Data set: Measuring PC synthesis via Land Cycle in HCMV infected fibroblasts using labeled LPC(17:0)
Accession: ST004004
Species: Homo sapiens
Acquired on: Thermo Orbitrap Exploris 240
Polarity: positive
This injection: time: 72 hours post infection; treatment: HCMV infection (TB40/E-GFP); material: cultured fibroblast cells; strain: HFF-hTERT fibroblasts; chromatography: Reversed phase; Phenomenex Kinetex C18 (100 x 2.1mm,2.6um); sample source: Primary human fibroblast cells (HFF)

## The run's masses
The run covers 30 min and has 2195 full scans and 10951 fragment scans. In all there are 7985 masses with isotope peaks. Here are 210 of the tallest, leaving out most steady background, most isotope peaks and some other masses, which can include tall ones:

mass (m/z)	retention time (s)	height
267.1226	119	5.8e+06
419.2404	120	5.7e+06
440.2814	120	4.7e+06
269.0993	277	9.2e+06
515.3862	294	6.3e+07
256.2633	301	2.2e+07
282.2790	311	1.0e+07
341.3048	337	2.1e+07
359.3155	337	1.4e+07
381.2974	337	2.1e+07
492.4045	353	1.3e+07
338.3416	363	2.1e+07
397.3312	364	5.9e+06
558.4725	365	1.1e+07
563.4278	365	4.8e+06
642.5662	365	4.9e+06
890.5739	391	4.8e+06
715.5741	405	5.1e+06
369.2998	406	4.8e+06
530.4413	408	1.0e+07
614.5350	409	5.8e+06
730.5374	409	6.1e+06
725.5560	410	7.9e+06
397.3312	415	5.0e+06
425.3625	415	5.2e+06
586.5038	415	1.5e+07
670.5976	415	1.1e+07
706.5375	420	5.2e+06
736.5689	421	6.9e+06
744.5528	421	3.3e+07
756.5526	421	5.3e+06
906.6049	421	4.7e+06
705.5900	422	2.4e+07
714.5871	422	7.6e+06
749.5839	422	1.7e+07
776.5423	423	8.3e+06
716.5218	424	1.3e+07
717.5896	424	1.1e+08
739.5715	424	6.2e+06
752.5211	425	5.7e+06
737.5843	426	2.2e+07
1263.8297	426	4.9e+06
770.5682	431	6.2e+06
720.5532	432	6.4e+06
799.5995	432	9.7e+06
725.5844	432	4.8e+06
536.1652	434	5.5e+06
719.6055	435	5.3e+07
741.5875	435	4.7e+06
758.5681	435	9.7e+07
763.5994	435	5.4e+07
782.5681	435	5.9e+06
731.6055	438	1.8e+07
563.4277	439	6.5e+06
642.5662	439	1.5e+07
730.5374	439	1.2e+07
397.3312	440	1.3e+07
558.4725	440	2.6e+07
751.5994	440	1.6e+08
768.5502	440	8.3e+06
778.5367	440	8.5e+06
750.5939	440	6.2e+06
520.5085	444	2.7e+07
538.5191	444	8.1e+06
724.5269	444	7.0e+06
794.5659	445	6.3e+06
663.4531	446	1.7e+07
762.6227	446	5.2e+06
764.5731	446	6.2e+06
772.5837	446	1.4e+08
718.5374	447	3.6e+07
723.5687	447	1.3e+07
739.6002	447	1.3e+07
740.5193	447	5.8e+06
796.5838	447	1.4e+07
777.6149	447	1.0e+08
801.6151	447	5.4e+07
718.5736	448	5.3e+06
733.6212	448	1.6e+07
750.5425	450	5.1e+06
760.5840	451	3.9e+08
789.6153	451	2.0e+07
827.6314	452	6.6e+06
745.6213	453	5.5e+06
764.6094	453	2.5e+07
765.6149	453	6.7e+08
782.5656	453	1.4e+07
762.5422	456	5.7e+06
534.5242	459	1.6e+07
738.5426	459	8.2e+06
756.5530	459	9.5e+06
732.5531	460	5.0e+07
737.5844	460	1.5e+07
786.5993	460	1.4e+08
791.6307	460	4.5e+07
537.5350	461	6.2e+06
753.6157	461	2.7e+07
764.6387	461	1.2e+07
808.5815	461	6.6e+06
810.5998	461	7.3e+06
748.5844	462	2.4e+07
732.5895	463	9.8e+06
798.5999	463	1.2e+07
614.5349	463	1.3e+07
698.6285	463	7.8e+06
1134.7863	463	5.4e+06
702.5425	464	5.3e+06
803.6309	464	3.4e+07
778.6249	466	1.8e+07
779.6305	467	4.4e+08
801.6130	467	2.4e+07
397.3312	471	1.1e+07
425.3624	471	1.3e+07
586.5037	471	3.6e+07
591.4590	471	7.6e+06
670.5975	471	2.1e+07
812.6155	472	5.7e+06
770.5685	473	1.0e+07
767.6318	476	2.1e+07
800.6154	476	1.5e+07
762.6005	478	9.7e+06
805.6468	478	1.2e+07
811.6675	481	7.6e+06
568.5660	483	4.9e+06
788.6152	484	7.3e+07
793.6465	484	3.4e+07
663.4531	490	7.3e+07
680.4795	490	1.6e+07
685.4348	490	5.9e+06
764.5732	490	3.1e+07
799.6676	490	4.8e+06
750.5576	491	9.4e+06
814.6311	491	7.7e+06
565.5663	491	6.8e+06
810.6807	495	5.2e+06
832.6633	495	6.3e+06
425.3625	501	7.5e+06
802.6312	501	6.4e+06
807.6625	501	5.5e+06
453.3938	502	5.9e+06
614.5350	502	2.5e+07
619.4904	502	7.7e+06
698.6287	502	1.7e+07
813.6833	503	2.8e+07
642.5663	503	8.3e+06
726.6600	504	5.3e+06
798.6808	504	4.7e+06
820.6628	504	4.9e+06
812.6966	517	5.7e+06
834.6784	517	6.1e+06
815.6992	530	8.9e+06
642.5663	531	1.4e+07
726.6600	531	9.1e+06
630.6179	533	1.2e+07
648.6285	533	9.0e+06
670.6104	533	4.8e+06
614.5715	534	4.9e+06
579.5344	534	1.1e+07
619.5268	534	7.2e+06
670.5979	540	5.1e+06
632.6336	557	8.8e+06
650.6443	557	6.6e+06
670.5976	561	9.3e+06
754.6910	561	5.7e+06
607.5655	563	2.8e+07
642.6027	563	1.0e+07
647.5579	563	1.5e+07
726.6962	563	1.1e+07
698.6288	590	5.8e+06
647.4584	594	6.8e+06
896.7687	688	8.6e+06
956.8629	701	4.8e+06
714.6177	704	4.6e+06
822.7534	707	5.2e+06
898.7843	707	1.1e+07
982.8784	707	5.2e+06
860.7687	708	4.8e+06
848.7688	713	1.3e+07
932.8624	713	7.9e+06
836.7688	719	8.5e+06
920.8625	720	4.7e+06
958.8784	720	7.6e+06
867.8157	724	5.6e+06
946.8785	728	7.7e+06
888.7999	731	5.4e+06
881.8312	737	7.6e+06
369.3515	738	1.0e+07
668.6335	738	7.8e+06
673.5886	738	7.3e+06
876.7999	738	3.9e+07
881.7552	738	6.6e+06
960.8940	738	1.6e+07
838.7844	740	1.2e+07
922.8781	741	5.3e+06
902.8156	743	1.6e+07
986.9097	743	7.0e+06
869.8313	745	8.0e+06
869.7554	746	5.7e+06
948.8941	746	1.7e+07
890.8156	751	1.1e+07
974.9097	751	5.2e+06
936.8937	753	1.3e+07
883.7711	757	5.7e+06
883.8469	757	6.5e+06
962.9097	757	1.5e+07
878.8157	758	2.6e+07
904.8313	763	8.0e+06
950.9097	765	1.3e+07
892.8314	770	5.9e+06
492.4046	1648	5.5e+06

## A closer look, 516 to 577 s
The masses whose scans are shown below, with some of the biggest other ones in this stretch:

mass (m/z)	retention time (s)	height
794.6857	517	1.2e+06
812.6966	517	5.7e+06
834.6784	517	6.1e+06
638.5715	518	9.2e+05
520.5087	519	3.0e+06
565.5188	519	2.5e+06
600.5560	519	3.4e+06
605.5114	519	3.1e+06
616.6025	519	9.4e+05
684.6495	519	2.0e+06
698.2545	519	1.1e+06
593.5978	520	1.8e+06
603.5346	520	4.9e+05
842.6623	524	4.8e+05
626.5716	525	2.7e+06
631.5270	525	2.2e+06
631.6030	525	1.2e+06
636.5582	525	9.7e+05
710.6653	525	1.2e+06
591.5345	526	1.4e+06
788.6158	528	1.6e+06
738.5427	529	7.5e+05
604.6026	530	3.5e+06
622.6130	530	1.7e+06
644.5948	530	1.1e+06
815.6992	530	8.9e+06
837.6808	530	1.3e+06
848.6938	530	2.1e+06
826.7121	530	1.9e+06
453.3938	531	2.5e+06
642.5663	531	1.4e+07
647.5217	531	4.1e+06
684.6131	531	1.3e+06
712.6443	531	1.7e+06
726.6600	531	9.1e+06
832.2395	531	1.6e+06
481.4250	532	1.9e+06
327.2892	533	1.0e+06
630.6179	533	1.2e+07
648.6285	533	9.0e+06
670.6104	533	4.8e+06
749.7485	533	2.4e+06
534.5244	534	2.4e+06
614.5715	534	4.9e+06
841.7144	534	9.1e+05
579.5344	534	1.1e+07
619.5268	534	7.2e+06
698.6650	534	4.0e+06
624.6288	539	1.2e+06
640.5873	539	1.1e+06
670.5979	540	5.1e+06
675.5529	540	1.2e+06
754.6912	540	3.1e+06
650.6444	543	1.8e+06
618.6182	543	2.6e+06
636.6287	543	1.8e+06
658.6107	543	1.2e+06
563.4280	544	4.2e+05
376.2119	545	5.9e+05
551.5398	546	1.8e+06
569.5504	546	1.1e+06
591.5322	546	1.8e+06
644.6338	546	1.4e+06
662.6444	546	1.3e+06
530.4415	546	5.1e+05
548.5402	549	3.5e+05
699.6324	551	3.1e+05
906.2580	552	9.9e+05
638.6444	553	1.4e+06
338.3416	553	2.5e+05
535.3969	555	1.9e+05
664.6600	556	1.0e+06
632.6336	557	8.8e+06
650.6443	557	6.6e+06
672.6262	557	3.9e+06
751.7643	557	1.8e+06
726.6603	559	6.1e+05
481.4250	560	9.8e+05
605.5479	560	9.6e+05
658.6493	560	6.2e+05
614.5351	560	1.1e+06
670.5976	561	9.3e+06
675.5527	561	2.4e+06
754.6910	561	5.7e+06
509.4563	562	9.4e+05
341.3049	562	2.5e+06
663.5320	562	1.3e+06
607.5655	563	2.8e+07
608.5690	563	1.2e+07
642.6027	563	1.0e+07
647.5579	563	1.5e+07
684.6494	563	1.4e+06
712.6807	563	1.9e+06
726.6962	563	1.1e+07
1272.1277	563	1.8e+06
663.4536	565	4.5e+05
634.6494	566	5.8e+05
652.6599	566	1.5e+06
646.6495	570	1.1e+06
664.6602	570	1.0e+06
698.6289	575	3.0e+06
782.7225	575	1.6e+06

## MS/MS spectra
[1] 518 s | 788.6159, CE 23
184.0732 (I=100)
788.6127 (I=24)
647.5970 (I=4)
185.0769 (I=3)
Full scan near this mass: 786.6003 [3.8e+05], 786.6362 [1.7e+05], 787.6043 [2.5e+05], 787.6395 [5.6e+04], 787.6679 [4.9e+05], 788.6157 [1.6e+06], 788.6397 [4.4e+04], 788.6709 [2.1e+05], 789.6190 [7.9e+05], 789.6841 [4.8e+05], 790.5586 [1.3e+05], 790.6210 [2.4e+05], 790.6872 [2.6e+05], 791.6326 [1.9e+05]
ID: Ion C44H87NO8P+, likely [M+H]+ of C44H86NO8P; structure open. (p = 0.97). Class: Glycerophospholipids.
Peaks:
  788.6127: C44H87NO8P+ precursor
  184.0732: C5H15NO4P+

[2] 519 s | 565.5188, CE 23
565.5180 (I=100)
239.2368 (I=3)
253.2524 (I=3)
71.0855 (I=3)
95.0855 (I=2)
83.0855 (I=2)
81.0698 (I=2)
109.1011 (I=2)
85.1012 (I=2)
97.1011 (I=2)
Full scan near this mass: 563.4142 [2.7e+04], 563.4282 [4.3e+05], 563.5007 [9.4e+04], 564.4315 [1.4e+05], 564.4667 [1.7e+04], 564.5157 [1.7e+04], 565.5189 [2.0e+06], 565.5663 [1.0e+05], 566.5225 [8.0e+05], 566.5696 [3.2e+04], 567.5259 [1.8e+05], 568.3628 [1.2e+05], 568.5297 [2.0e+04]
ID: Ion formula C36H69O4+; adduct and structure open. (p = 0.99). Class: Glycerolipids.
Peaks:
  565.5180: C36H69O4+ precursor
  253.2524: C17H33O+
  239.2368: C16H31O+
  109.1011: C8H13+
  97.1011: C7H13+
  95.0855: C7H11+
  85.1012: C6H13+
  83.0855: C6H11+
  81.0698: C6H9+
  71.0855: C5H11+

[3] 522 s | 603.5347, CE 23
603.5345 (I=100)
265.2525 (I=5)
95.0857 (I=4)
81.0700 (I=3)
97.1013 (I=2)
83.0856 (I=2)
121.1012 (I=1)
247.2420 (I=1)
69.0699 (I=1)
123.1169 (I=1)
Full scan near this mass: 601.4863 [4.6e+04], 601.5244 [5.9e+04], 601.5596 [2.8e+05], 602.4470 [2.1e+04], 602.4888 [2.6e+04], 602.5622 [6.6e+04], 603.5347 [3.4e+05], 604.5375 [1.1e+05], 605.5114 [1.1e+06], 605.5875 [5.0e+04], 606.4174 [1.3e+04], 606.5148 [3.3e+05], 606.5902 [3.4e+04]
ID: Ion C39H71O4+, likely [M+H-H2O]+ of C39H72O5; structure open. (p = 0.98). Class: Glycerolipids.
Peaks:
  603.5345: C39H71O4+ precursor
  265.2525: C18H33O+
  247.2420: C18H31+
  123.1169: C9H15+
  121.1012: C9H13+
  97.1013: C7H13+
  95.0857: C7H11+
  83.0856: C6H11+
  81.0700: C6H9+
  69.0699: C5H9+

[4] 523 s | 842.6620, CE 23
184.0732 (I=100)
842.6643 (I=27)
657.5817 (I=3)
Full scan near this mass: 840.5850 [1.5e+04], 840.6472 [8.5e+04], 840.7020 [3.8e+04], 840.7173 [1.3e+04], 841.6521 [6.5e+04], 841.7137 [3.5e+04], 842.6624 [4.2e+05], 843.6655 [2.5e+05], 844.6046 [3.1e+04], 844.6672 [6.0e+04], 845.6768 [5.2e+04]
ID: [M+H]+ of PC 40:2, C48H92NO8P (rule-based lipid annotation). Sum composition; the individual chains are not resolved.
Peaks:
  842.6643: C48H93NO8P+ precursor
  184.0732: C5H15NO4P+

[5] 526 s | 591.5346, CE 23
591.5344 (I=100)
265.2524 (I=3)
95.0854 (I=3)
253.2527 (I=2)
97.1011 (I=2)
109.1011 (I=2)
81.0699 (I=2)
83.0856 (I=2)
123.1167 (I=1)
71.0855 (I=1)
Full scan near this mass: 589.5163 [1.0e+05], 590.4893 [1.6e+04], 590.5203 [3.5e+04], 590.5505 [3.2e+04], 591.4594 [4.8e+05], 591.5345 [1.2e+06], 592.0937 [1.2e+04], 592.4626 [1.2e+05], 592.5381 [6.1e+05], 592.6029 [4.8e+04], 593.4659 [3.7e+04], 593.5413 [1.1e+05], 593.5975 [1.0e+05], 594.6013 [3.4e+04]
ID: Ion formula C38H71O4+; adduct and structure open. (p = 0.99). Class: Glycerolipids.
Peaks:
  591.5344: C38H71O4+ precursor
  265.2524: C18H33O+
  253.2527: C17H33O+
  123.1167: C9H15+
  109.1011: C8H13+
  97.1011: C7H13+
  95.0854: C7H11+
  83.0856: C6H11+
  81.0699: C6H9+
  71.0855: C5H11+

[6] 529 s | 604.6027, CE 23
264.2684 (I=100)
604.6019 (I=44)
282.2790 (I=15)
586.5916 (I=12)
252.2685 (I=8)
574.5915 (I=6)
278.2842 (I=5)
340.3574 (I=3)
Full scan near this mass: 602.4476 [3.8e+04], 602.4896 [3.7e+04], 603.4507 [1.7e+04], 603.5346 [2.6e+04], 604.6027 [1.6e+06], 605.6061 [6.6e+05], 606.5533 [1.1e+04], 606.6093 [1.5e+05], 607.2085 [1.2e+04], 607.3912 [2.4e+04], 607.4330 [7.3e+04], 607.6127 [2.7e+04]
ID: Ion formula C40H78NO2+; adduct and structure open. (p = 1.00). Class: Sphingolipids.
Peaks:
  604.6019: C40H78NO2+ precursor
  586.5916: C40H76NO+ (loss of H2O)
  574.5915: C39H76NO+ (loss of CH2O)
  282.2790: C18H36NO+
  278.2842: C19H36N+
  264.2684: C18H34N+
  252.2685: C17H34N+

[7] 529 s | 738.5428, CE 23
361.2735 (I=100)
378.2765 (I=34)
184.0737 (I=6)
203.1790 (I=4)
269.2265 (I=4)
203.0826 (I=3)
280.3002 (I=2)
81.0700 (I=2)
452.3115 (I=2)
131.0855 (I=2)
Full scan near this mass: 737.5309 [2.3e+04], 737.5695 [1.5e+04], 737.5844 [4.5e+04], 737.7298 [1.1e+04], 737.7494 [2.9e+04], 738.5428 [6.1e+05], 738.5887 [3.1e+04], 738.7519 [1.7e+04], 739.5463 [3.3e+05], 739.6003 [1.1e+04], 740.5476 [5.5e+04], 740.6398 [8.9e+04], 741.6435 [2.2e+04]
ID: Ion formula C42H77NO7P+; adduct and structure open. (p = 1.00). Class: Glycerophospholipids.
Peaks:
  378.2765: C19H41NO4P+
  361.2735: C23H37O3+
  203.1790: C15H23+
  184.0737: C5H15NO4P+

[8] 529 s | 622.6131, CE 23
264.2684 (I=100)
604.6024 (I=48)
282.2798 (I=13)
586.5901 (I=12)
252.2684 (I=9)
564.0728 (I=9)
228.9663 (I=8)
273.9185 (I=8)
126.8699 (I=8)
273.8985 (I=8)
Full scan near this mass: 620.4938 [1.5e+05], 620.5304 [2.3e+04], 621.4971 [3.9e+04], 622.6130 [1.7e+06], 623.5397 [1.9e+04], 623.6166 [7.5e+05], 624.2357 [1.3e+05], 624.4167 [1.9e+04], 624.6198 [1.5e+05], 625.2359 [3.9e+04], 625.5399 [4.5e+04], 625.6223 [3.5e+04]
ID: The fragments point to ceramide: Cer 18:1;O2/22:0, C40H79NO3, [M+H]+.
Peaks:
  604.6024: C40H78NO2+ (loss of H2O)
  586.5901: C40H76NO+ (loss of 2 H2O)
  282.2798: C18H36NO+
  264.2684: C18H34N+
  252.2684: C17H34N+

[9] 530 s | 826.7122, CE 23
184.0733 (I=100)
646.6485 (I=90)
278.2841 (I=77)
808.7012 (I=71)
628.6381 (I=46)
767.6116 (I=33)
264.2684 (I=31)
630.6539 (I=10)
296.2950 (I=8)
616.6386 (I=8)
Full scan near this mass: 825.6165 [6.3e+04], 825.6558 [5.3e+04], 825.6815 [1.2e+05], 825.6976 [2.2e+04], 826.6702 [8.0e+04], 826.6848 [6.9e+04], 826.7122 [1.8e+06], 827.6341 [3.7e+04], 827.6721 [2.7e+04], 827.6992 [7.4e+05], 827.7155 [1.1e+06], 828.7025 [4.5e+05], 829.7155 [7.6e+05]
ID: Level 3: HexCer 43:1;O2 | C49H95NO8 | [M+H]+.
Peaks:
  808.7012: C49H94NO7+ (loss of H2O)
  646.6485: C43H84NO2+
  630.6539: C43H84NO+
  628.6381: C43H82NO+
  616.6386: C42H82NO+
  296.2950: C19H38NO+
  278.2841: C19H36N+
  264.2684: C18H34N+

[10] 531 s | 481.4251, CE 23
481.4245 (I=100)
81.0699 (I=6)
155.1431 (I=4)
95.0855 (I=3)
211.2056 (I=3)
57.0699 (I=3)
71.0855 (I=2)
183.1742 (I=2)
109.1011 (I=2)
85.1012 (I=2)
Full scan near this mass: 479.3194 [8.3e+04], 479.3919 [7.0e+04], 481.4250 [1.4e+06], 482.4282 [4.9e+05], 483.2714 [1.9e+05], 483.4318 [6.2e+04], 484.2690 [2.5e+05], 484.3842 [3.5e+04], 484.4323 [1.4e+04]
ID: Best ion formula, uncertain: C30H57O4+.
Peaks:
  481.4245: C30H57O4+ precursor
  211.2056: C14H27O+
  183.1742: C12H23O+
  155.1431: C10H19O+
  109.1011: C8H13+
  95.0855: C7H11+
  85.1012: C6H13+
  81.0699: C6H9+
  71.0855: C5H11+
  57.0699: C4H9+

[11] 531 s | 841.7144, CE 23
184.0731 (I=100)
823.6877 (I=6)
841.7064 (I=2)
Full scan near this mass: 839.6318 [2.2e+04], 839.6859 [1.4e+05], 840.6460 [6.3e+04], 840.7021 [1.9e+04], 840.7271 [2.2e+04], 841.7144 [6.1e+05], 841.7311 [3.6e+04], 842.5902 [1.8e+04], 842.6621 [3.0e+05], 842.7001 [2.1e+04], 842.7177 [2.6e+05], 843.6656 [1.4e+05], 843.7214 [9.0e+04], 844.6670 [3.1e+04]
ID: Lipid SM 44:2;O2 (C49H97N2O6P, [M+H]+); chains and positions are not fixed. (p = 1.00).
Peaks:
  841.7064: C49H98N2O6P+ precursor
  184.0731: C5H15NO4P+

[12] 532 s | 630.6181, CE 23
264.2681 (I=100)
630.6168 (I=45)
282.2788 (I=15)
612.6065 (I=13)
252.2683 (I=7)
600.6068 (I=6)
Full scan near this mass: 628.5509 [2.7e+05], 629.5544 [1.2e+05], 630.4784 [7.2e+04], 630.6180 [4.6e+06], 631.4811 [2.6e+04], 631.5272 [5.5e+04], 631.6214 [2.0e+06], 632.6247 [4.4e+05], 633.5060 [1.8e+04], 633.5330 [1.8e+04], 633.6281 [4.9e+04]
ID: Ion formula C42H80NO2+; adduct and structure open. (p = 1.00). Class: Sphingolipids.
Peaks:
  630.6168: C42H80NO2+ precursor
  612.6065: C42H78NO+ (loss of H2O)
  600.6068: C41H78NO+ (loss of CH2O)
  282.2788: C18H36NO+
  264.2681: C18H34N+
  252.2683: C17H34N+

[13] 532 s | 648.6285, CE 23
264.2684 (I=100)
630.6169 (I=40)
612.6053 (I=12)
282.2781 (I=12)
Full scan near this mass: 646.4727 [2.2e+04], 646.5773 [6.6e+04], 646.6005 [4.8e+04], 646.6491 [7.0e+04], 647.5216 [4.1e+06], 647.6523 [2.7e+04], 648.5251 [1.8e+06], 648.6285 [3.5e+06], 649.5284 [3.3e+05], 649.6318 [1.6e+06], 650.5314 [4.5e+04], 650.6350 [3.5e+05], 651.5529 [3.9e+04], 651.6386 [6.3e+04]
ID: Tentatively the lipid Cer 42:2;O2 (C42H81NO3, [M+H]+). (p = 0.55).
Peaks:
  630.6169: C42H80NO2+ (loss of H2O)
  282.2781: C18H36NO+
  264.2684: C18H34N+

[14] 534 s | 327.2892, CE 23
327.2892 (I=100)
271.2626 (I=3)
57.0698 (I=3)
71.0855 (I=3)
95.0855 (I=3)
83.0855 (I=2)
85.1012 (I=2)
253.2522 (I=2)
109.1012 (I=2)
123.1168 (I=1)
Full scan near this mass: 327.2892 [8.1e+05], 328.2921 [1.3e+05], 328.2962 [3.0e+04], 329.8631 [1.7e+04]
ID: Ion formula C20H39O3+; adduct and structure open. (p = 1.00). Class: Glycerolipids.
Peaks:
  327.2892: C20H39O3+ precursor
  271.2626: C17H35O2+ (loss of C3H4O)
  253.2522: C17H33O+ (loss of C3H6O2)
  123.1168: C9H15+
  109.1012: C8H13+
  95.0855: C7H11+
  85.1012: C6H13+
  83.0855: C6H11+
  71.0855: C5H11+
  57.0698: C4H9+

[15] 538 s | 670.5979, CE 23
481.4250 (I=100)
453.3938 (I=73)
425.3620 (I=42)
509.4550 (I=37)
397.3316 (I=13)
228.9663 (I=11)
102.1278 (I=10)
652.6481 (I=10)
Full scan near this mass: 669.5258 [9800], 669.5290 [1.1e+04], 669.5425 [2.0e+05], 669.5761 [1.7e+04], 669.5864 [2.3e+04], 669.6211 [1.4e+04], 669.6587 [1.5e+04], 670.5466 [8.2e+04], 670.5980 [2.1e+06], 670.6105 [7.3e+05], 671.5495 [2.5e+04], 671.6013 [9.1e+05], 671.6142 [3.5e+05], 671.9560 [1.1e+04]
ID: Ion formula C40H80NO6+; adduct and structure open. (p = 0.99). Class: Glycerolipids.
Peaks:
  509.4550: C32H61O4+
  481.4250: C30H57O4+
  453.3938: C28H53O4+
  425.3620: C26H49O4+
  397.3316: C24H45O4+

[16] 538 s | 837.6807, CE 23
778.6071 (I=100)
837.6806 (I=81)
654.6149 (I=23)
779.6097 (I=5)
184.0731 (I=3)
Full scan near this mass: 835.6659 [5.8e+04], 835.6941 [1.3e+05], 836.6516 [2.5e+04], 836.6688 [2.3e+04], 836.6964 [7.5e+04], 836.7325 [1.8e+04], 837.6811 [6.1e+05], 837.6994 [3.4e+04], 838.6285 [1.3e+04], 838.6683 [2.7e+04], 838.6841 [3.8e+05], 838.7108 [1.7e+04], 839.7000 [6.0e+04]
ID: Ion C47H95N2NaO6P+, likely [M+Na]+ of C47H95N2O6P; structure open. (p = 0.92). Class: Sphingolipids.
Peaks:
  837.6806: C47H95N2NaO6P+ precursor
  778.6071: C44H86NNaO6P+ (loss of C3H9N)
  654.6149: C42H81NNaO2+

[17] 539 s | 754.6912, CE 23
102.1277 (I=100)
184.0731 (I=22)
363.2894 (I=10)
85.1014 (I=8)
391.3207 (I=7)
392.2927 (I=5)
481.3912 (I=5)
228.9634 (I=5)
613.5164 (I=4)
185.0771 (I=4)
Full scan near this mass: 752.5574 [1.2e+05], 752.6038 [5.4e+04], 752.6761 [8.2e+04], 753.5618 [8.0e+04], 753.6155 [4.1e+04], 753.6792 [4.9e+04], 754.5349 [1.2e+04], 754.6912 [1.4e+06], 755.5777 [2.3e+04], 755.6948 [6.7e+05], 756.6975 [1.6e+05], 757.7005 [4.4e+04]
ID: Ion formula C46H92NO6+; adduct and structure open. (p = 0.90).
Peaks:
  391.3207: C25H43O3+
  363.2894: C23H39O3+
  85.1014: C6H13+

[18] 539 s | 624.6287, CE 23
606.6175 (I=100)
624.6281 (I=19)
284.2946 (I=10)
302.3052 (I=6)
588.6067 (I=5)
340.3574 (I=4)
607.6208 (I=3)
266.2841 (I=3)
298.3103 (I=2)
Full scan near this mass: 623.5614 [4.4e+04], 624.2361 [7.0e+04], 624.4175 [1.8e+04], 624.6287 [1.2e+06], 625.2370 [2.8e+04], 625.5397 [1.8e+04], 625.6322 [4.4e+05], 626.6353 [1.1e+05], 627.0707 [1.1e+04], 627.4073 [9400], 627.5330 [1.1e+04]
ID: C40H81NO3, seen as [M+H]+: Cer 40:0;O2. Compound class: ceramide.
Peaks:
  624.6281: C40H82NO3+ precursor
  606.6175: C40H80NO2+ (loss of H2O)
  588.6067: C40H78NO+ (loss of 2 H2O)
  340.3574: C22H46NO+
  302.3052: C18H40NO2+
  284.2946: C18H38NO+
  266.2841: C18H36N+

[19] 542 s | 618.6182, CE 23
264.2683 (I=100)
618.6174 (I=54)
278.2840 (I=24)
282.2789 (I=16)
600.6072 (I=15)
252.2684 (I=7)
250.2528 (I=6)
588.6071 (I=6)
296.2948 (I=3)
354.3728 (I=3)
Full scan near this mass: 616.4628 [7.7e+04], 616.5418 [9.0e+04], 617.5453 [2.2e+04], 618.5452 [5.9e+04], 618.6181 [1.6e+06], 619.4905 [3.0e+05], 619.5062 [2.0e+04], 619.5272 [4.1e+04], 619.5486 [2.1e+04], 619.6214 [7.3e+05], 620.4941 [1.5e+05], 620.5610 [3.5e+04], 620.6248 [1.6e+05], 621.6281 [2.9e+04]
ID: Ion formula C41H80NO2+; adduct and structure open. (p = 0.99). Class: Sphingolipids.
Peaks:
  618.6174: C41H80NO2+ precursor
  600.6072: C41H78NO+ (loss of H2O)
  588.6071: C40H78NO+ (loss of CH2O)
  282.2789: C18H36NO+
  278.2840: C19H36N+
  264.2683: C18H34N+
  252.2684: C17H34N+
  250.2528: C17H32N+

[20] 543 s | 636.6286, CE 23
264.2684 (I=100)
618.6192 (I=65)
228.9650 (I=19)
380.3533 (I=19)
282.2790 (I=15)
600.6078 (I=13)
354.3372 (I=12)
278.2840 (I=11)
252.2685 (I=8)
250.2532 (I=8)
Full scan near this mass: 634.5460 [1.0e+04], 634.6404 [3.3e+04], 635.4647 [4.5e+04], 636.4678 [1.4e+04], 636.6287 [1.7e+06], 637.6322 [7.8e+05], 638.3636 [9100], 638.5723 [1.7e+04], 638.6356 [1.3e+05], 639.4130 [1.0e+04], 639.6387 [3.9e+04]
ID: Fragments are those of a ceramide. Mass fits Cer 18:1;O2/23:0, C41H81NO3, as [M+H]+.
Peaks:
  618.6192: C41H80NO2+ (loss of H2O)
  600.6078: C41H78NO+ (loss of 2 H2O)
  380.3533: C24H46NO2+
  354.3372: C22H44NO2+
  282.2790: C18H36NO+
  278.2840: C19H36N+
  264.2684: C18H34N+
  252.2685: C17H34N+
  250.2532: C17H32N+

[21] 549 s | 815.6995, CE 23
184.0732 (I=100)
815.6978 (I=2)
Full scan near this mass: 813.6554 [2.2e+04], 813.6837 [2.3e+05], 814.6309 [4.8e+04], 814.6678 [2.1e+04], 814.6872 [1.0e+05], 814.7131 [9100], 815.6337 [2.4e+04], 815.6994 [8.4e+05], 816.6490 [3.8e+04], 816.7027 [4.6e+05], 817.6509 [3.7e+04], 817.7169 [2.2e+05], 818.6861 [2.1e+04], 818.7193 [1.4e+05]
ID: Appears at about the same time as scan 16, and the two masses fit one molecule, C47H95N2O6P, as [M+Na]+ there and [M+H]+ here. That would make the ion C47H96N2O6P+.
Peaks:
  815.6978: C47H96N2O6P+ precursor
  184.0732: C5H15NO4P+

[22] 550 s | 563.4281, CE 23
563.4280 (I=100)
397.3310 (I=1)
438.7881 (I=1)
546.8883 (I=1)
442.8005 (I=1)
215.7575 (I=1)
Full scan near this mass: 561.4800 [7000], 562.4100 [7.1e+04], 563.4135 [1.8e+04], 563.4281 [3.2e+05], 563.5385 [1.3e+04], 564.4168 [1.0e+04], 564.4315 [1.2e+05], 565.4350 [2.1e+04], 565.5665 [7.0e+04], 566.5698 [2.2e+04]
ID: Best ion formula, uncertain: C32H60NaO6+. A better scan would help confirm this.

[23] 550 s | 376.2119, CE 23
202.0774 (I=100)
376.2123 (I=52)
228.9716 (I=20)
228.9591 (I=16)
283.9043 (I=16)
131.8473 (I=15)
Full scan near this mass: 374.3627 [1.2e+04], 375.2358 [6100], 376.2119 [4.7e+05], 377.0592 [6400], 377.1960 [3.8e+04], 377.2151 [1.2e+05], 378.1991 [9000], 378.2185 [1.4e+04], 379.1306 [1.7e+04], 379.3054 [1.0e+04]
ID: [M+NH4]+ of C21H26O5; best candidate, uncertain: Bisphenol A (2,3-dihydroxypropyl) glycidyl ether, CC(C)(c1ccc(OCC(O)CO)cc1)c1ccc(OCC2CO2)cc1. A better scan would help confirm this. (p = 0.53).
Peaks:
  376.2123: C21H30NO5+ precursor
  202.0774: C16H10+•
Candidates for C21H26O5 [M+NH4]+, with the chance of each:
  Bisphenol A (2,3-dihydroxypropyl) glycidyl ether, CC(C)(c1ccc(OCC(O)CO)cc1)c1ccc(OCC2CO2)cc1 (53%)
  something else (47%)

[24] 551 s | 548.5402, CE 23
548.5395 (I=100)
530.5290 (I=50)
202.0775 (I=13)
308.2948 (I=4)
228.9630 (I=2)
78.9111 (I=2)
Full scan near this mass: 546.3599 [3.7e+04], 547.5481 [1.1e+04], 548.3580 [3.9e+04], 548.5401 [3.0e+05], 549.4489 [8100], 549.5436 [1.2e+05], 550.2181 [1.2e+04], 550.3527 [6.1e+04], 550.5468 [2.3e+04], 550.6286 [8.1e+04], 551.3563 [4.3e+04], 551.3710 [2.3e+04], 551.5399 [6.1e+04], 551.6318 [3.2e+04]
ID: Ion formula C36H70NO2+; adduct and structure open. (p = 0.96).
Peaks:
  548.5395: C36H70NO2+ precursor
  530.5290: C36H68NO+ (loss of H2O)
  308.2948: C20H38NO+

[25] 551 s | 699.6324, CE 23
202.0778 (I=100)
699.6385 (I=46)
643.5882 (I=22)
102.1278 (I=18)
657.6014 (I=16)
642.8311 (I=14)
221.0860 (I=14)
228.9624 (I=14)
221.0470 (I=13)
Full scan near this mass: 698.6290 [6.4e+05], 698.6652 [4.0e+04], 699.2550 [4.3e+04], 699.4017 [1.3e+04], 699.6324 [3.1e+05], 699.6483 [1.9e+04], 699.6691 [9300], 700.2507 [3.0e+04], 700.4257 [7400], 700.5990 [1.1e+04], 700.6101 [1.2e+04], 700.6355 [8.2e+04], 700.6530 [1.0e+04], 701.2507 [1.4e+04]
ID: Best ion formula, uncertain: C42H84NO6+. What was isolated is the M+1 isotope of that ion.

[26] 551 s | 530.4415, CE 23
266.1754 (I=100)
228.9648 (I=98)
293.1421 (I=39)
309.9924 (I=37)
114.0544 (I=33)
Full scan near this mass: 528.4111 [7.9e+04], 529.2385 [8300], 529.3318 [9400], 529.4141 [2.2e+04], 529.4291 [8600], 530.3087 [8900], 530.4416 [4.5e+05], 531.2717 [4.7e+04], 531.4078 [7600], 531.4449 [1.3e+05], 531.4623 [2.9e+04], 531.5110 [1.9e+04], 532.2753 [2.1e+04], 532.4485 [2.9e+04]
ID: Best ion formula, uncertain: C30H60NO6+.

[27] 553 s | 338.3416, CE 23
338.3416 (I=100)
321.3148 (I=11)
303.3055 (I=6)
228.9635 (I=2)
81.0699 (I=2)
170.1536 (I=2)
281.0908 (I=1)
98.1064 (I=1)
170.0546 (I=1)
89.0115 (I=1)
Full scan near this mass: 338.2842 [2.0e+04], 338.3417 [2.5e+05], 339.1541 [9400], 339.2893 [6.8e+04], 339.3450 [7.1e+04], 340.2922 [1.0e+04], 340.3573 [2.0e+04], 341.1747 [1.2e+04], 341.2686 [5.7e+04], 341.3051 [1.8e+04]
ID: Ion formula C22H44NO+; adduct and structure open. May be an in-source fragment. (p = 0.99).
Peaks:
  338.3416: C22H44NO+ precursor
  321.3148: C22H41O+ (loss of NH3)
  303.3055: C22H39+ (loss of H2O + NH3)
  170.1536: C10H20NO+
  81.0699: C6H9+

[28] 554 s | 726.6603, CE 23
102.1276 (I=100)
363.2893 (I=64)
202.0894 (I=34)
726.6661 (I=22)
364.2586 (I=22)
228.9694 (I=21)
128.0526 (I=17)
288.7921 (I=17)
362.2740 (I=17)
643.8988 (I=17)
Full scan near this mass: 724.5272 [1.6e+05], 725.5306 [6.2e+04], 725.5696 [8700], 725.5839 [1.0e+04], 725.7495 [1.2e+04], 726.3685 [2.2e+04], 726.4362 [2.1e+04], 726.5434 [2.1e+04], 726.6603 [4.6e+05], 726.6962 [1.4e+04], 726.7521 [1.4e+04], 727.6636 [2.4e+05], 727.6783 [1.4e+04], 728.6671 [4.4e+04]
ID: Best ion formula, uncertain: C44H88NO6+. A better scan would help confirm this. (p = 0.85).
Peaks:
  726.6661: C44H88NO6+ precursor
  363.2893: C23H39O3+
  102.1276: C6H16N+

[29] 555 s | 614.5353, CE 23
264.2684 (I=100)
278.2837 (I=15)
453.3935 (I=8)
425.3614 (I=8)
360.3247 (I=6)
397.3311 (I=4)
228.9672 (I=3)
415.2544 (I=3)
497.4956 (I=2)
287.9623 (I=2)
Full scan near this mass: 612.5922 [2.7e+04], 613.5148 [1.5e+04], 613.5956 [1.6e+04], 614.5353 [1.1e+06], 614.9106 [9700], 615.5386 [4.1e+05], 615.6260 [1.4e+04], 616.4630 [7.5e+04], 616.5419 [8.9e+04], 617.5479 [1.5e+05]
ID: Ion formula C36H72NO6+; adduct and structure open. (p = 0.93).
Peaks:
  453.3935: C28H53O4+
  425.3614: C26H49O4+
  278.2837: C19H36N+
  264.2684: C18H34N+

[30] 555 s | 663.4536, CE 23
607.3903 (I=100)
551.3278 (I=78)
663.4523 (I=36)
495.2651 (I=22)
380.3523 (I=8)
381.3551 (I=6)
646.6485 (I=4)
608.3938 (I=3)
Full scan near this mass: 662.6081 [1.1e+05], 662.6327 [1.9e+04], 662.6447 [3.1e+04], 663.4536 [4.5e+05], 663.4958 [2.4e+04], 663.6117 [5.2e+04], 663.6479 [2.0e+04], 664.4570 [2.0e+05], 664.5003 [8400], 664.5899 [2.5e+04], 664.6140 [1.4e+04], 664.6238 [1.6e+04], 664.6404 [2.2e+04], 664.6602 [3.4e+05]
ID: Likely Tris(2,4-di-tert-butylphenyl)phosphate, CC(C)(C)c1ccc(OP(=O)(Oc2ccc(C(C)(C)C)cc2C(C)(C)C)Oc2ccc(C(C)(C)C)cc2C(C)(C)C)c(C(C)(C)C)c1 (C42H63O4P, [M+H]+). (p = 0.78). Class: Organic phosphoric acids and derivatives.
Peaks:
  663.4523: C42H64O4P+ precursor
  607.3903: C38H56O4P+ (loss of C4H8)
  551.3278: C34H48O4P+
  495.2651: C30H40O4P+
Candidates for C42H63O4P [M+H]+, with the chance of each:
  Tris(2,4-di-tert-butylphenyl)phosphate, CC(C)(C)c1ccc(OP(=O)(Oc2ccc(C(C)(C)C)cc2C(C)(C)C)Oc2ccc(C(C)(C)C)cc2C(C)(C)C)c(C(C)(C)C)c1 (78%)
  something else (22%)

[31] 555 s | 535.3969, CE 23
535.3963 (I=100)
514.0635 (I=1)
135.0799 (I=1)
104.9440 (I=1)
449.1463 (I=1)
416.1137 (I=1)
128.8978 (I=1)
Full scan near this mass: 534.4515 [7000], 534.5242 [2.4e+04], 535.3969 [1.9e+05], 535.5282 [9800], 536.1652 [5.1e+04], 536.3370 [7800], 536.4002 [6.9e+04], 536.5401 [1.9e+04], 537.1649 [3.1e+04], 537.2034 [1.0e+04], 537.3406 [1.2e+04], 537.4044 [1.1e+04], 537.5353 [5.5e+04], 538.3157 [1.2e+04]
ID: Best ion formula, uncertain: C30H56NaO6+. This ion alone may not settle the call.

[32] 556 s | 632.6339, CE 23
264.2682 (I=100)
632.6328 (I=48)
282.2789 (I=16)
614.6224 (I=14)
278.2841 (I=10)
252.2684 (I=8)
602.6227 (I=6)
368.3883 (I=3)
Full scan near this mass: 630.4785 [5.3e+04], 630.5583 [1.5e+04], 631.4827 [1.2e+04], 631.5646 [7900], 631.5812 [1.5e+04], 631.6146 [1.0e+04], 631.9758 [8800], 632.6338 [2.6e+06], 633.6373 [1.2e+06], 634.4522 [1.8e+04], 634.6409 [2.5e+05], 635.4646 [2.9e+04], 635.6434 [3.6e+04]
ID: Ion formula C42H82NO2+; adduct and structure open. (p = 1.00). Class: Sphingolipids.
Peaks:
  632.6328: C42H82NO2+ precursor
  614.6224: C42H80NO+ (loss of H2O)
  602.6227: C41H80NO+ (loss of CH2O)
  282.2789: C18H36NO+
  278.2841: C19H36N+
  264.2682: C18H34N+
  252.2684: C17H34N+

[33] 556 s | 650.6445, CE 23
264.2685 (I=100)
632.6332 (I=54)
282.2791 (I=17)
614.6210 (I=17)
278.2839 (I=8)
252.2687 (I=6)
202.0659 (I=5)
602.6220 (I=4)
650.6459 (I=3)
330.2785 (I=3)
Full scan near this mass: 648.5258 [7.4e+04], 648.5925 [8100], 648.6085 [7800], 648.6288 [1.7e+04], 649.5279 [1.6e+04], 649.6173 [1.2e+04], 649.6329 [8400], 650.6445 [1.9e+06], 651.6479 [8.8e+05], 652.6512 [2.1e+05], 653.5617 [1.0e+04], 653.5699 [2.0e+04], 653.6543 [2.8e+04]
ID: Fragments are those of a ceramide. Mass fits Cer 18:1;O2/24:0, C42H83NO3, as [M+H]+.
Peaks:
  650.6459: C42H84NO3+ precursor
  632.6332: C42H82NO2+ (loss of H2O)
  602.6220: C41H80NO+ (loss of CH4O2)
  282.2791: C18H36NO+
  278.2839: C19H36N+
  264.2685: C18H34N+
  252.2687: C17H34N+

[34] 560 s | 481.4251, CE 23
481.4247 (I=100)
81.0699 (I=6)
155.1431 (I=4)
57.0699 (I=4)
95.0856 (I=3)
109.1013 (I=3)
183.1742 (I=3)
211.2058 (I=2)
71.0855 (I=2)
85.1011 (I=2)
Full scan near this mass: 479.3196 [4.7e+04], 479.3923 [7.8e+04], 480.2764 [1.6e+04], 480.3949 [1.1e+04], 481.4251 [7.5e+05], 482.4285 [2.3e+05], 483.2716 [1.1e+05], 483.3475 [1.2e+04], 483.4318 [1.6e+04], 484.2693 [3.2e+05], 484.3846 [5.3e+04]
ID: Ion formula C30H57O4+; adduct and structure open. (p = 0.99). Class: Glycerolipids. May be an in-source fragment.
Peaks:
  481.4247: C30H57O4+ precursor
  211.2058: C14H27O+
  183.1742: C12H23O+
  155.1431: C10H19O+
  109.1013: C8H13+
  95.0856: C7H11+
  85.1011: C6H13+
  81.0699: C6H9+
  71.0855: C5H11+
  57.0699: C4H9+

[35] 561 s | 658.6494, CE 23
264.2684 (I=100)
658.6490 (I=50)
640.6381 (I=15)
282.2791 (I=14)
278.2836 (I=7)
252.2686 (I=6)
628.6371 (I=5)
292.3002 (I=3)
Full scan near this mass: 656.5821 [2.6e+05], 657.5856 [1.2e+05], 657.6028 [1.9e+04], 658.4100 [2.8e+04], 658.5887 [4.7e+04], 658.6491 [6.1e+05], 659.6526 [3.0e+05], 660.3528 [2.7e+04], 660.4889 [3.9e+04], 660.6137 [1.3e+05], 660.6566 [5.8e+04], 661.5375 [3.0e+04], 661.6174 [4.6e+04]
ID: Fragments are those of a ceramide. Mass fits Cer 18:1;O2/26:1, C44H85NO3, as [M+H-H2O]+. Double-bond positions are not determined.
Peaks:
  658.6490: C44H84NO2+ precursor
  640.6381: C44H82NO+ (loss of H2O)
  628.6371: C43H82NO+ (loss of CH2O)
  282.2791: C18H36NO+
  278.2836: C19H36N+
  264.2684: C18H34N+
  252.2686: C17H34N+

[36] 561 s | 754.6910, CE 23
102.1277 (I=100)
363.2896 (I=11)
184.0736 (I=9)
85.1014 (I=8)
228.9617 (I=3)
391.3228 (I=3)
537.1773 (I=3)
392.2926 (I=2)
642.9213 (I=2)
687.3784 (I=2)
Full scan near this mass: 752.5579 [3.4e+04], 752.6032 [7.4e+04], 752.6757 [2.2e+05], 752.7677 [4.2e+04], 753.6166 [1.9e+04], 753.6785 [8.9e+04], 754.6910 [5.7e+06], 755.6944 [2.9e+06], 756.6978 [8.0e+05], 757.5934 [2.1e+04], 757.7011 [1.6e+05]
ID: Ion formula C46H92NO6+; adduct and structure open. (p = 0.90).
Peaks:
  363.2896: C23H39O3+
  85.1014: C6H13+

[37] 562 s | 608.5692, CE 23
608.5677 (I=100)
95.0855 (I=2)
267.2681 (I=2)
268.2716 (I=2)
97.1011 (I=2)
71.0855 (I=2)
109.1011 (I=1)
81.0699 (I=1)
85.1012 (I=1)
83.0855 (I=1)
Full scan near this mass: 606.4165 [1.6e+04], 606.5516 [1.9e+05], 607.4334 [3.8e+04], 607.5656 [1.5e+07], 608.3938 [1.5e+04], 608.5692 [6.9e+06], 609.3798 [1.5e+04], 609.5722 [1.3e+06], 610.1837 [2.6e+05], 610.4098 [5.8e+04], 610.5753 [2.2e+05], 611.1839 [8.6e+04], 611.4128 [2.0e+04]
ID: Best ion formula, uncertain: C39H75O4+.

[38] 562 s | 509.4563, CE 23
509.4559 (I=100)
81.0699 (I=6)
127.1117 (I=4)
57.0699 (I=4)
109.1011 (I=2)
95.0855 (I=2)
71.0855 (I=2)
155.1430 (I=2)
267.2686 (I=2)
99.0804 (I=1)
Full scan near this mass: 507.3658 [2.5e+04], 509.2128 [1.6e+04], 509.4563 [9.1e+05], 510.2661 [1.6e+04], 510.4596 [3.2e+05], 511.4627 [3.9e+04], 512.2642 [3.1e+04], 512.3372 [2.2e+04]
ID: Ion formula C32H61O4+; adduct and structure open. (p = 0.99). Class: Glycerolipids.
Peaks:
  509.4559: C32H61O4+ precursor
  267.2686: C18H35O+
  155.1430: C10H19O+
  127.1117: C8H15O+
  109.1011: C8H13+
  99.0804: C6H11O+
  95.0855: C7H11+
  81.0699: C6H9+
  71.0855: C5H11+
  57.0699: C4H9+

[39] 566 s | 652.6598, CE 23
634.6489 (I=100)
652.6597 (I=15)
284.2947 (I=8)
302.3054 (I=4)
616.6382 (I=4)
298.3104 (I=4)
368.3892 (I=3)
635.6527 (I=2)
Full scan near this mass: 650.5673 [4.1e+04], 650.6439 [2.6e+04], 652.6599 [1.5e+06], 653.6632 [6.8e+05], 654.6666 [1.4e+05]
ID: [M+H]+ of Cer 42:0;O2, C42H85NO3; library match, given at the level the spectrum supports. Class: ceramide.
Peaks:
  652.6597: C42H86NO3+ precursor
  634.6489: C42H84NO2+ (loss of H2O)
  616.6382: C42H82NO+ (loss of 2 H2O)
  368.3892: C24H50NO+
  302.3054: C18H40NO2+
  284.2947: C18H38NO+

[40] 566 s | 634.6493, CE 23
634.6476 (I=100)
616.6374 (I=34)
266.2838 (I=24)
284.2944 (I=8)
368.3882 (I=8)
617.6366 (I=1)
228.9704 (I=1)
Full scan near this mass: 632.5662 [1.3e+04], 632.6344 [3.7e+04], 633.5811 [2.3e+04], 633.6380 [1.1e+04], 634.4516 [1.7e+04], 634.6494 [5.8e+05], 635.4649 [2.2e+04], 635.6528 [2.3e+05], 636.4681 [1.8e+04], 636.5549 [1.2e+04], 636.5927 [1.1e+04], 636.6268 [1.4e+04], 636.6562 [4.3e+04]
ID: Appears at about the same time as scan 39, and together they fit one molecule, C42H85NO3, as [M+H]+ there and [M+H-H2O]+ here. The ion is then C42H84NO2+.
Peaks:
  634.6476: C42H84NO2+ precursor
  616.6374: C42H82NO+ (loss of H2O)
  368.3882: C24H50NO+
  284.2944: C18H38NO+
  266.2838: C18H36N+

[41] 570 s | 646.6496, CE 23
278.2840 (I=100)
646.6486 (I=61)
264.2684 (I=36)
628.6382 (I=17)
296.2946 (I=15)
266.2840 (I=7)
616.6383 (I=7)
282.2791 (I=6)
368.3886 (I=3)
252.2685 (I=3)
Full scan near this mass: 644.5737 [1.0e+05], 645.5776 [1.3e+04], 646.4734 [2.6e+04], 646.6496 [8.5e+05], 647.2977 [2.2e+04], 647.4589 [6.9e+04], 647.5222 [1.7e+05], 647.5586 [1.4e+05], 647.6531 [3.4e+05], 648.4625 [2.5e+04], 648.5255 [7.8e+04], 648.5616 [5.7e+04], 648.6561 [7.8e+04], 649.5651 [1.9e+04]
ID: Fragments are those of a ceramide. Mass fits Cer 43:1;O2, C43H85NO3, as [M+H-H2O]+. Only the total of carbons and double bonds is known.
Peaks:
  646.6486: C43H84NO2+ precursor
  628.6382: C43H82NO+ (loss of H2O)
  616.6383: C42H82NO+ (loss of CH2O)
  296.2946: C19H38NO+
  282.2791: C18H36NO+
  278.2840: C19H36N+
  266.2840: C18H36N+
  264.2684: C18H34N+

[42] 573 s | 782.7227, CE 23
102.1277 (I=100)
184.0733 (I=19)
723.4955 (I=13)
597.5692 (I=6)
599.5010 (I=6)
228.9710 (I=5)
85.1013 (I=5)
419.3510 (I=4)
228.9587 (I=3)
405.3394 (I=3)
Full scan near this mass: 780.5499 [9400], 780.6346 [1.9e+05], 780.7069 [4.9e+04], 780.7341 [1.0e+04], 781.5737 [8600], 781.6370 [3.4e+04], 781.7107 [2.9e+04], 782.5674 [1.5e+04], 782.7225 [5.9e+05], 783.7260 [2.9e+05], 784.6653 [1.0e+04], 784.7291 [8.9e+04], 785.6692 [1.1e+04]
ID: Ion formula C48H96NO6+; adduct and structure open. (p = 0.95).
Peaks:
  419.3510: C27H47O3+
  85.1013: C6H13+

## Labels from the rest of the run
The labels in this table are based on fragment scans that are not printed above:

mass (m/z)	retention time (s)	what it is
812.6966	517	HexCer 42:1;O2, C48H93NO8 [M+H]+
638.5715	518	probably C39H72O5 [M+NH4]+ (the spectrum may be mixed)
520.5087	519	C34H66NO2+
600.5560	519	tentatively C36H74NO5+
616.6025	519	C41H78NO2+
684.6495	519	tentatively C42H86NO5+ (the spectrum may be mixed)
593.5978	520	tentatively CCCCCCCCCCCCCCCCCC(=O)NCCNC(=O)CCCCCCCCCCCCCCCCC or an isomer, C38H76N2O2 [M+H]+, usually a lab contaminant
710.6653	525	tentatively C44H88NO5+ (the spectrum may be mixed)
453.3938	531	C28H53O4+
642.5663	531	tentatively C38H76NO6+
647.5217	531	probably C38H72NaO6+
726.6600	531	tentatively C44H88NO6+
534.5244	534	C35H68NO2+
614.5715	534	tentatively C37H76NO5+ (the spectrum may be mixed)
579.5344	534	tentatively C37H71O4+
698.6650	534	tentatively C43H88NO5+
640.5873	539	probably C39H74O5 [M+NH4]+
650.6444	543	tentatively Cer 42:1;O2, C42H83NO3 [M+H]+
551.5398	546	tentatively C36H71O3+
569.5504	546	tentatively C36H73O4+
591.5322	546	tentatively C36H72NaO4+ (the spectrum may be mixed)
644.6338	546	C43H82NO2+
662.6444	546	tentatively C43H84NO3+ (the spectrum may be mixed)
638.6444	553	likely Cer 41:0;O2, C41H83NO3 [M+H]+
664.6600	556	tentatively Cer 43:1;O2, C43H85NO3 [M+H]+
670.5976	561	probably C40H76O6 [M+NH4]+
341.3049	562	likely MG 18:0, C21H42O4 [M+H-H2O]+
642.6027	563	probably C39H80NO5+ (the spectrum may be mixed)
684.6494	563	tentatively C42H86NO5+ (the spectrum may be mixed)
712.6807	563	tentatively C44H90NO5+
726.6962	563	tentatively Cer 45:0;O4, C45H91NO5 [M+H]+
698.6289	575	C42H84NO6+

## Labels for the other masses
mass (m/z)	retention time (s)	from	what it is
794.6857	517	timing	probably [M+H-H2O]+ of the molecule that gives 812.6966 (HexCer 42:1;O2)
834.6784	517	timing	probably [M+Na]+ of the molecule that gives 812.6966 (HexCer 42:1;O2)
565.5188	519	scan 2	C36H69O4+
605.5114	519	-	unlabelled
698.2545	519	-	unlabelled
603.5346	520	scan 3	probably C39H72O5 [M+H-H2O]+
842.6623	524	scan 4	PC 40:2, C48H92NO8P [M+H]+
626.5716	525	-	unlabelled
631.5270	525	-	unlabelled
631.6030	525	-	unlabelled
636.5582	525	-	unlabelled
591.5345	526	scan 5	C38H71O4+
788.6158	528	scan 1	probably C44H86NO8P [M+H]+
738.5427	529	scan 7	C42H77NO7P+
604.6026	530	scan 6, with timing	probably [M+H-H2O]+ of the molecule that gives 622.6130 (Cer 18:1;O2/22:0)
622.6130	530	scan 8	Cer 18:1;O2/22:0, C40H79NO3 [M+H]+
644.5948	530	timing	probably [M+Na]+ of the molecule that gives 622.6130 (Cer 18:1;O2/22:0)
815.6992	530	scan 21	probably C47H95N2O6P [M+H]+
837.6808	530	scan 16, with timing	probably [M+Na]+ of the molecule that gives 815.6992 (C47H95N2O6P)
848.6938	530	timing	probably [M+Na]+ of the molecule that gives 826.7121 (HexCer 43:1;O2)
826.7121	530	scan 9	HexCer 43:1;O2, C49H95NO8 [M+H]+
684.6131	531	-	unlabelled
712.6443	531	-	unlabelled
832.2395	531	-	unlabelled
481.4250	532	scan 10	tentatively C30H57O4+
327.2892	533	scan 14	C20H39O3+
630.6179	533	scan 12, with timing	probably [M+H-H2O]+ of the molecule that gives 648.6285 (tentatively Cer 42:2;O2)
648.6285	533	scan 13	tentatively Cer 42:2;O2, C42H81NO3 [M+H]+
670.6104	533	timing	probably [M+Na]+ of the molecule that gives 648.6285 (tentatively Cer 42:2;O2)
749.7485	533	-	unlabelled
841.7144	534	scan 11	SM 44:2;O2, C49H97N2O6P [M+H]+
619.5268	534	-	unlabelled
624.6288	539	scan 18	putatively Cer 40:0;O2, C40H81NO3 [M+H]+
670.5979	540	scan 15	C40H80NO6+
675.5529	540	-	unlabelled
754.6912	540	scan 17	C46H92NO6+
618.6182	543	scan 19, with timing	probably [M+H-H2O]+ of the molecule that gives 636.6287 (Cer 18:1;O2/23:0)
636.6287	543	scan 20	Cer 18:1;O2/23:0, C41H81NO3 [M+H]+
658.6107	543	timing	probably [M+Na]+ of the molecule that gives 636.6287 (Cer 18:1;O2/23:0)
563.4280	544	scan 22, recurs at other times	tentatively C32H60NaO6+ (perhaps background, or a peak's tail)
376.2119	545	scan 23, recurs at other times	tentatively Bisphenol A (2,3-dihydroxypropyl) glycidyl ether, C21H26O5 [M+NH4]+, usually a lab contaminant (perhaps background, or a peak's tail)
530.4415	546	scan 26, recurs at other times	tentatively C30H60NO6+ (perhaps background, or a peak's tail)
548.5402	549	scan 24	C36H70NO2+
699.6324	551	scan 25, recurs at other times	perhaps an isotope peak of C42H84NO6+ (perhaps background, or a peak's tail)
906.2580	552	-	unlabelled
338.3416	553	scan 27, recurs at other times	C22H44NO+ (perhaps background, or a peak's tail)
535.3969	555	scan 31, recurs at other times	tentatively C30H56NaO6+ (perhaps background, or a peak's tail)
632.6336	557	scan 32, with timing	probably [M+H-H2O]+ of the molecule that gives 650.6443 (Cer 18:1;O2/24:0)
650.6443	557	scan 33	Cer 18:1;O2/24:0, C42H83NO3 [M+H]+
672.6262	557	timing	probably [M+Na]+ of the molecule that gives 650.6443 (Cer 18:1;O2/24:0)
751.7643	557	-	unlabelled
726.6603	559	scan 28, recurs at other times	tentatively C44H88NO6+ (perhaps background, or a peak's tail)
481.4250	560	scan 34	C30H57O4+
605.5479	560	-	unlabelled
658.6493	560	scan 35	Cer 18:1;O2/26:1, C44H85NO3 [M+H-H2O]+
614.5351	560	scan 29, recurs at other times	C36H72NO6+ (perhaps background, or a peak's tail)
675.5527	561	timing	probably [M+Na]+ of the molecule that gives 670.5976 (C40H76O6)
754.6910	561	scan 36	C46H92NO6+
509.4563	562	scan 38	C32H61O4+
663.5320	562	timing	probably [M+K]+ of the molecule that gives 642.6027 (C39H76O5)
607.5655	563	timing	probably [M+H-H2O]+ of the molecule that gives 642.6027 (C39H76O5)
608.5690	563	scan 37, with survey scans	probably an isotope peak of 607.5655
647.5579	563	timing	probably [M+Na]+ of the molecule that gives 642.6027 (C39H76O5)
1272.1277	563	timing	probably [2M+Na]+ of the molecule that gives 642.6027 (C39H76O5)
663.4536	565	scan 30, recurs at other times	likely Tris(2,4-di-tert-butylphenyl)phosphate, C42H63O4P [M+H]+, usually a lab contaminant (perhaps background, or a peak's tail)
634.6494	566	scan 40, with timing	probably [M+H-H2O]+ of the molecule that gives 652.6599 (putatively Cer 42:0;O2)
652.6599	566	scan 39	putatively Cer 42:0;O2, C42H85NO3 [M+H]+
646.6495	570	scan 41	Cer 43:1;O2, C43H85NO3 [M+H-H2O]+
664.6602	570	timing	probably [M+H]+ of the molecule that gives 646.6495 (Cer 43:1;O2)
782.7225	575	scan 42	C48H96NO6+

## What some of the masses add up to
- At 517 s, 3 masses probably come from one molecule, HexCer 42:1;O2 (C48H93NO8): 812.6966 [M+H]+, 834.6784 [M+Na]+ and 794.6857 [M+H-H2O]+.
- At 530 s, 3 masses probably come from one molecule, Cer 18:1;O2/22:0 (C40H79NO3): 622.6130 [M+H]+, 644.5948 [M+Na]+ and 604.6026 [M+H-H2O]+.
- At 530 s, 2 masses probably come from one molecule, C47H95N2O6P: 815.6992 [M+H]+ and 837.6808 [M+Na]+.
- At 530 s, 2 masses probably come from one molecule, HexCer 43:1;O2 (C49H95NO8): 826.7121 [M+H]+ and 848.6938 [M+Na]+.
- At 533 s, 3 masses probably come from one molecule, tentatively Cer 42:2;O2 (C42H81NO3): 648.6285 [M+H]+, 670.6104 [M+Na]+ and 630.6179 [M+H-H2O]+.
- At 543 s, 3 masses probably come from one molecule, Cer 18:1;O2/23:0 (C41H81NO3): 636.6287 [M+H]+, 658.6107 [M+Na]+ and 618.6182 [M+H-H2O]+.
- At 557 s, 3 masses probably come from one molecule, Cer 18:1;O2/24:0 (C42H83NO3): 650.6443 [M+H]+, 672.6262 [M+Na]+ and 632.6336 [M+H-H2O]+.
- At 561 s, 2 masses probably come from one molecule, C40H76O6: 670.5976 [M+NH4]+ and 675.5527 [M+Na]+.
- At 563 s, 5 masses probably come from one molecule, C39H76O5: 642.6027 [M+NH4]+, 647.5579 [M+Na]+, 663.5320 [M+K]+, 607.5655 [M+H-H2O]+ and 1272.1277 [2M+Na]+.
- At 566 s, 2 masses probably come from one molecule, putatively Cer 42:0;O2 (C42H85NO3): 652.6599 [M+H]+ and 634.6494 [M+H-H2O]+.
- At 570 s, 2 masses probably come from one molecule, Cer 43:1;O2 (C43H85NO3): 646.6495 [M+H-H2O]+ and 664.6602 [M+H]+.